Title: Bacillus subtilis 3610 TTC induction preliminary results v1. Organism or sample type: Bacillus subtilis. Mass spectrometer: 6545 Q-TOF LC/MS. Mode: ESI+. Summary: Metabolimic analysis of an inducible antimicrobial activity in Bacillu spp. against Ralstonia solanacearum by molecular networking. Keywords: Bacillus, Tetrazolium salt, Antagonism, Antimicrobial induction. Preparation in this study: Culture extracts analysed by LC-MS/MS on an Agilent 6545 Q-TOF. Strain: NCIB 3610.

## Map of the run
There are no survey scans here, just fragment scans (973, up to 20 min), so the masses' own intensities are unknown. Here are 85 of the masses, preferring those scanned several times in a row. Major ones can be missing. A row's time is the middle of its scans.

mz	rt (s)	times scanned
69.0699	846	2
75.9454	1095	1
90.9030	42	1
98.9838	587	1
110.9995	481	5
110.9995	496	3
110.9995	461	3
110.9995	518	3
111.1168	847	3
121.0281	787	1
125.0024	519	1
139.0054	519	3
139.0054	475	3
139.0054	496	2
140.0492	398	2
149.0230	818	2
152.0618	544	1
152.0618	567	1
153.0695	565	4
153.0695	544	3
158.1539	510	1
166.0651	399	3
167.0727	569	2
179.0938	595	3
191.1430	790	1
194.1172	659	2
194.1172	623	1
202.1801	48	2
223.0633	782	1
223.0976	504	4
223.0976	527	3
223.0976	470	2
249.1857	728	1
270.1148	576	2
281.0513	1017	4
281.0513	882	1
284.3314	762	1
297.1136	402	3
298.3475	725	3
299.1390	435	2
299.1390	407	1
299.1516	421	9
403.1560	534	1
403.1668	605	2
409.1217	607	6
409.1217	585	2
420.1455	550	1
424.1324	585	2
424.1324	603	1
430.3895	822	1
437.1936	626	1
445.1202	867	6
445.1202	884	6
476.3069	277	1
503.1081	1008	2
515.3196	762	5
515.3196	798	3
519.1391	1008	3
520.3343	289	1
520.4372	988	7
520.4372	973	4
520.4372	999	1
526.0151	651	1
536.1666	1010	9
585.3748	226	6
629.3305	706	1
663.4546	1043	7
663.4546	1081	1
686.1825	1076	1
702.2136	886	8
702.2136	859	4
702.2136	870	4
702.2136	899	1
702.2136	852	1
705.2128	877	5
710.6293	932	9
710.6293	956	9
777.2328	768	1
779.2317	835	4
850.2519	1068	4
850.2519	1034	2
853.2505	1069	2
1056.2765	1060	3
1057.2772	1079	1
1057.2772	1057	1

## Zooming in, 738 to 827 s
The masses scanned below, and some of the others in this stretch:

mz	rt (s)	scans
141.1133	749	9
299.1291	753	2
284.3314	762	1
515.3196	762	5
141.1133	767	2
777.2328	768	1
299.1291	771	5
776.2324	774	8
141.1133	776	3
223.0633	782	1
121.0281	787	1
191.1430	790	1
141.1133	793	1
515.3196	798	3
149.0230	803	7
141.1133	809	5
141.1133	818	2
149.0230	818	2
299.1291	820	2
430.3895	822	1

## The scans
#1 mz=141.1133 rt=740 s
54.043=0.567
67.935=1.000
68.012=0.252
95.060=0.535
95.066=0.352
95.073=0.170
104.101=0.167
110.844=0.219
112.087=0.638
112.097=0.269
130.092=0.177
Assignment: Likely formula C6H12N4 ([M+H]+, ion C6H13N4+). Some main peaks are unassigned, so the spectrum may be mixed.

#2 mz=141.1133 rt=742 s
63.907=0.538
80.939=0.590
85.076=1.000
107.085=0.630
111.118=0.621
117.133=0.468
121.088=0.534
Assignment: Tentatively Methenamine, C1N2CN3CN1CN(C2)C3 (C6H12N4, [M+H]+). Some main peaks are unassigned, so the spectrum may be mixed.

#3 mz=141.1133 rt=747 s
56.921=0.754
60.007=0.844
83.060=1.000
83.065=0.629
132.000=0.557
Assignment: Likely formula C6H12N4 ([M+H]+, ion C6H13N4+). Some main peaks are unassigned, so the spectrum may be mixed.

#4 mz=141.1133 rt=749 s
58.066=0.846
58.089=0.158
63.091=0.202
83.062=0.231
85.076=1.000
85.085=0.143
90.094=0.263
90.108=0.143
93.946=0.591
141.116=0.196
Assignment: Tentatively Methenamine, C1N2CN3CN1CN(C2)C3 (C6H12N4, [M+H]+).
Chance of each structure for C6H12N4 [M+H]+:
  56% Methenamine, C1N2CN3CN1CN(C2)C3
  6% 1,3,4,6-tetramethyl-1,2,4,5-tetrazine, CC1=NN(C)C(C)=NN1C
  3% CN1C(=N)NC2CNC1C2 (in silico)
  35% not listed
Peak assignments:
  58.066 = C3H8N+
  85.076 = C4H9N2+

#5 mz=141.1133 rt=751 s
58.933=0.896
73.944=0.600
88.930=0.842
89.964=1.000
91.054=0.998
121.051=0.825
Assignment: Tentative composition C6H13N4+. Some main peaks are unassigned, so the spectrum may be mixed.

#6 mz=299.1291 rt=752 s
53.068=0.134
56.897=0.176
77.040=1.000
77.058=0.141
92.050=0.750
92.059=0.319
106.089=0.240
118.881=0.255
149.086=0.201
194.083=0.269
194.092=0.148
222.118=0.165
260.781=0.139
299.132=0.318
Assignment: Tentative composition C19H15N4+.

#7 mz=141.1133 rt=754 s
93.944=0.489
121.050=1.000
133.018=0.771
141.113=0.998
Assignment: Likely formula C6H12N4 ([M+H]+, ion C6H13N4+). Some main peaks are unassigned, so the spectrum may be mixed.

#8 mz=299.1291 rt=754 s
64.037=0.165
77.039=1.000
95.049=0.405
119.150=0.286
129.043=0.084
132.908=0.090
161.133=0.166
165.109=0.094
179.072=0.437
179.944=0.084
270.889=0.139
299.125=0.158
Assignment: Ion formula C19H15N4+; adduct and structure open. A better scan would help confirm this.

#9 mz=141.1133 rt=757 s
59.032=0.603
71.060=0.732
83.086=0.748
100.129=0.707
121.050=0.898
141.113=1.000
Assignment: Tentative composition C6H13N4+.

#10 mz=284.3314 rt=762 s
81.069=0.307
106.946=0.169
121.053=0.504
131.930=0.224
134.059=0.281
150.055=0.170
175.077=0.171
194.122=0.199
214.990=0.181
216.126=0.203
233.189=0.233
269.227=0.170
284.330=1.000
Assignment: Ion formula C19H42N+; adduct and structure open. A better scan would help confirm this. Some main peaks are unassigned, so the spectrum may be mixed.

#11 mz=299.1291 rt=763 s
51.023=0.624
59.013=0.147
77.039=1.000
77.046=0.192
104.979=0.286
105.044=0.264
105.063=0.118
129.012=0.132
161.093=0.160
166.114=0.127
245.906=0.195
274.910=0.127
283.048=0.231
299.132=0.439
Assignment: Tentative composition C19H15N4+.

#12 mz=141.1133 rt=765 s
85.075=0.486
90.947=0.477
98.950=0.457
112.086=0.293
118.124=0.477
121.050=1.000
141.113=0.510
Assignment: Ion formula C6H13N4+; adduct and structure open. A better scan would help confirm this. Some main peaks are unassigned, so the spectrum may be mixed.

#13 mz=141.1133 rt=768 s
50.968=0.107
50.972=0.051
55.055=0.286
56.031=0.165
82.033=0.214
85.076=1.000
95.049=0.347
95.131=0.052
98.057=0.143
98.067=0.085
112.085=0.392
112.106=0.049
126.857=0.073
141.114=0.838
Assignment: Ion formula C6H13N4+; adduct and structure open. A better scan would help confirm this.

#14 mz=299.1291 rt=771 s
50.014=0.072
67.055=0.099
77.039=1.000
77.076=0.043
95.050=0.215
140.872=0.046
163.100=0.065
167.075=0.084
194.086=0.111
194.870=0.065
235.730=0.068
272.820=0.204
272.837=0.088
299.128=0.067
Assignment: Tentative composition C19H15N4+. Likely class: Azoles.
Peak assignments:
  67.055 = C5H7+
  77.039 = C6H5+
  299.128 = C19H15N4+ (precursor)

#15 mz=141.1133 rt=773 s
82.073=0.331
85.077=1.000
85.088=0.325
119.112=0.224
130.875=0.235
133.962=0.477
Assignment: Ion formula C6H13N4+; adduct and structure open. A better scan would help confirm this.

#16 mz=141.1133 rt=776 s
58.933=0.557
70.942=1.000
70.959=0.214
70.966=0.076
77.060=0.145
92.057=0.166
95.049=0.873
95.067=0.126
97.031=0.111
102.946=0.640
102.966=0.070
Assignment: Tentative composition C6H13N4+. A better scan would help confirm this. Some main peaks are unassigned, so the spectrum may be mixed.

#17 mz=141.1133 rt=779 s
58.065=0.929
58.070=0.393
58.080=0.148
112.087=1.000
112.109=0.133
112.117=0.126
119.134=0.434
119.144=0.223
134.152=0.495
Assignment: Tentatively Methenamine, C1N2CN3CN1CN(C2)C3 (C6H12N4, [M+H]+). Some main peaks are unassigned, so the spectrum may be mixed.

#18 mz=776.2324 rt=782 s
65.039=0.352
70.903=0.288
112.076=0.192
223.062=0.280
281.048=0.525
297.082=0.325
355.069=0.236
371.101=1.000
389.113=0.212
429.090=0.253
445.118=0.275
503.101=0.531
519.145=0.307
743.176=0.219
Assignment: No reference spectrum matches. No formula scored well.

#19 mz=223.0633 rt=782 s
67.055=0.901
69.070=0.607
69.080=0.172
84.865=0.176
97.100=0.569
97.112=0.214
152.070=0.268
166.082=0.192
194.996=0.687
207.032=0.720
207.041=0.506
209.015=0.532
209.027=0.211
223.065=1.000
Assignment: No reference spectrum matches. No formula scored well.

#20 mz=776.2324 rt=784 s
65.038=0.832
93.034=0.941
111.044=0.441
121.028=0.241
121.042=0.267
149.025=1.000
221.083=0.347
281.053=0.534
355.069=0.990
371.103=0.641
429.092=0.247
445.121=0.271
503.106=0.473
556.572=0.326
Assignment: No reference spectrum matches. No formula scored well.

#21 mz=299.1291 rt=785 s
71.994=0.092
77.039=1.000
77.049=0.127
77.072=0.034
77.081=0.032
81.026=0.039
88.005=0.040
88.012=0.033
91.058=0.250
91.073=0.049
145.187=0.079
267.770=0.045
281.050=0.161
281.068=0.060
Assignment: Best structure, with high confidence: Triphenyltetrazolium, c1ccc(-c2nn(-c3ccccc3)[n+](-c3ccccc3)n2)cc1 (C19H15N4, [M]+).
Chance of each structure for C19H15N4 [M]+:
  100% Triphenyltetrazolium, c1ccc(-c2nn(-c3ccccc3)[n+](-c3ccccc3)n2)cc1
  0% not listed
Peak assignments:
  77.039 = C6H5+ phenyl

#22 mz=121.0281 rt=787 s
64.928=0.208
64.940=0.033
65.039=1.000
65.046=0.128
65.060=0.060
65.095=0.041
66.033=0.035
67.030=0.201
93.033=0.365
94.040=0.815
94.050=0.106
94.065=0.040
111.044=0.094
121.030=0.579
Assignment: Ion formula C7H5O2+; adduct and structure open.

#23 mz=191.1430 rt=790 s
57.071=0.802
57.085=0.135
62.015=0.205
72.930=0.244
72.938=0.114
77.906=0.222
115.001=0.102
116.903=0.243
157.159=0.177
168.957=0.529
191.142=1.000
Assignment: Tentative composition C13H19O+. A better scan would help confirm this.

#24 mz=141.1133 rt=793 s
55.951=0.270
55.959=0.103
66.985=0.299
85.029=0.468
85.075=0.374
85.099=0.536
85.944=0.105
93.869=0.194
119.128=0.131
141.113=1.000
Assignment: Tentative composition C6H13N4+. Some main peaks are unassigned, so the spectrum may be mixed.

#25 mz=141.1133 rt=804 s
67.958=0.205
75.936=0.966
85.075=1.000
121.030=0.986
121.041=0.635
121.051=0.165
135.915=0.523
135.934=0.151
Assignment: Ion formula C6H13N4+; adduct and structure open. Some main peaks are unassigned, so the spectrum may be mixed.

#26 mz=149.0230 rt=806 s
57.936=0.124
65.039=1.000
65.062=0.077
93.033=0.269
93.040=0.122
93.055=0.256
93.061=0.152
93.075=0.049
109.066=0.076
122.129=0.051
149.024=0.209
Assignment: Ion formula C8H5O3+; adduct and structure open.
Peak assignments:
  65.039 = C5H5+
  93.033 = C6H5O+
  149.024 = C8H5O3+ (precursor)

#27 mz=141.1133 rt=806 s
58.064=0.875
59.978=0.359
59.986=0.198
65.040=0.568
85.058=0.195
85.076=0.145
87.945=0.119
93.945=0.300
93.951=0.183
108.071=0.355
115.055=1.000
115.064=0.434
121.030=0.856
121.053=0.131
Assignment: Likely formula C6H12N4 ([M+H]+, ion C6H13N4+). Some main peaks are unassigned, so the spectrum may be mixed.

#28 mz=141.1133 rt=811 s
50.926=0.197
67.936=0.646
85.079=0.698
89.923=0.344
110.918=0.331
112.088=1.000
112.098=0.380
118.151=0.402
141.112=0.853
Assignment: Tentatively Methenamine, C1N2CN3CN1CN(C2)C3 (C6H12N4, [M+H]+).

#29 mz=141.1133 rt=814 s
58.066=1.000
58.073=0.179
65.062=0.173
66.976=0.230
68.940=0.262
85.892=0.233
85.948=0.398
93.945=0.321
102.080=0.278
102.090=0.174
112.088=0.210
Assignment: Tentatively Methenamine, C1N2CN3CN1CN(C2)C3 (C6H12N4, [M+H]+). Some main peaks are unassigned, so the spectrum may be mixed.

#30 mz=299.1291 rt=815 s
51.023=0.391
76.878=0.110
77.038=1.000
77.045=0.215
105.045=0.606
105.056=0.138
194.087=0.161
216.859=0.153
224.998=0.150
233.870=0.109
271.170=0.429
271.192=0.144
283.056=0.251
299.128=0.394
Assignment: Tentative composition C19H15N4+.
Peak assignments:
  51.023 = C4H3+
  77.038 = C6H5+
  105.045 = C6H5N2+
  299.128 = C19H15N4+ (precursor)

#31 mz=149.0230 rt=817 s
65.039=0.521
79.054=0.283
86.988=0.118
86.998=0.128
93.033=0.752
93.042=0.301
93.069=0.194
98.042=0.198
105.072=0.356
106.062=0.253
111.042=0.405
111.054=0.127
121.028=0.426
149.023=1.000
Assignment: Ion formula C8H5O3+; adduct and structure open.

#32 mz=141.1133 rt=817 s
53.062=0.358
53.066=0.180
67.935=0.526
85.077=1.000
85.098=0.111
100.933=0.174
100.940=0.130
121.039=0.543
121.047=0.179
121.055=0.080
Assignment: Ion formula C6H13N4+; adduct and structure open. Some main peaks are unassigned, so the spectrum may be mixed.

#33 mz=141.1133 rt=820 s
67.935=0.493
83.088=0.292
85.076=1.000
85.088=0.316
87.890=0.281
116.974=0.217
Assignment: Tentatively Methenamine, C1N2CN3CN1CN(C2)C3 (C6H12N4, [M+H]+).
Chance of each structure for C6H12N4 [M+H]+:
  64% Methenamine, C1N2CN3CN1CN(C2)C3
  36% not listed
Peak assignments:
  85.076 = C4H9N2+

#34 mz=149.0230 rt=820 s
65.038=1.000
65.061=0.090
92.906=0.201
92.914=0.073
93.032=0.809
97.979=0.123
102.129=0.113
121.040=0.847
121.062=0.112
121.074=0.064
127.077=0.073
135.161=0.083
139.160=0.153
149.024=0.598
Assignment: Ion formula C8H5O3+; adduct and structure open.

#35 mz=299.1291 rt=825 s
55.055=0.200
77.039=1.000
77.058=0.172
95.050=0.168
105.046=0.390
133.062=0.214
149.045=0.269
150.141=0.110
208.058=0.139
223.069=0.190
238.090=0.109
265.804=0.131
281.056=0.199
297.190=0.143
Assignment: Ion formula C19H15N4+; adduct and structure open. Some main peaks are unassigned, so the spectrum may be mixed.

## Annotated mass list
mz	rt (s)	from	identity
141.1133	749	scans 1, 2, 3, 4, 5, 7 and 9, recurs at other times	tentatively Methenamine, C6H12N4 [M+H]+ (the spectrum may be mixed), usually a lab contaminant (perhaps background, or a peak's tail)
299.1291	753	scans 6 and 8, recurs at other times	tentatively C19H15N4+ (perhaps background, or a peak's tail)
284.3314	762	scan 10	probably C19H42N+ (the spectrum may be mixed)
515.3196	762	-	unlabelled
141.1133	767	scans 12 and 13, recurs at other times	probably C6H13N4+ (the spectrum may be mixed) (perhaps background, or a peak's tail)
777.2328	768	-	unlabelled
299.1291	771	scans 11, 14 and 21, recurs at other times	Triphenyltetrazolium, C19H15N4 [M]+, usually a lab contaminant (perhaps background, or a peak's tail)
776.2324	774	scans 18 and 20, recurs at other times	unlabelled (perhaps background, or a peak's tail)
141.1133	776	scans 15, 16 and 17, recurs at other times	tentatively Methenamine, C6H12N4 [M+H]+ (the spectrum may be mixed), usually a lab contaminant (perhaps background, or a peak's tail)
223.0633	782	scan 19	unlabelled
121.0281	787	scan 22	probably C7H5O2+
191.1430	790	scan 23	tentatively C13H19O+
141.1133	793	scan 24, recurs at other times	tentatively C6H13N4+ (the spectrum may be mixed) (perhaps background, or a peak's tail)
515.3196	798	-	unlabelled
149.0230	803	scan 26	C8H5O3+
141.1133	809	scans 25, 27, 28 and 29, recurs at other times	tentatively Methenamine, C6H12N4 [M+H]+, usually a lab contaminant (perhaps background, or a peak's tail)
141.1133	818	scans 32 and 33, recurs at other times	tentatively Methenamine, C6H12N4 [M+H]+, usually a lab contaminant (perhaps background, or a peak's tail)
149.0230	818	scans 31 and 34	probably C8H5O3+
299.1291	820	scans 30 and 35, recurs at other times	tentatively C19H15N4+ (perhaps background, or a peak's tail)
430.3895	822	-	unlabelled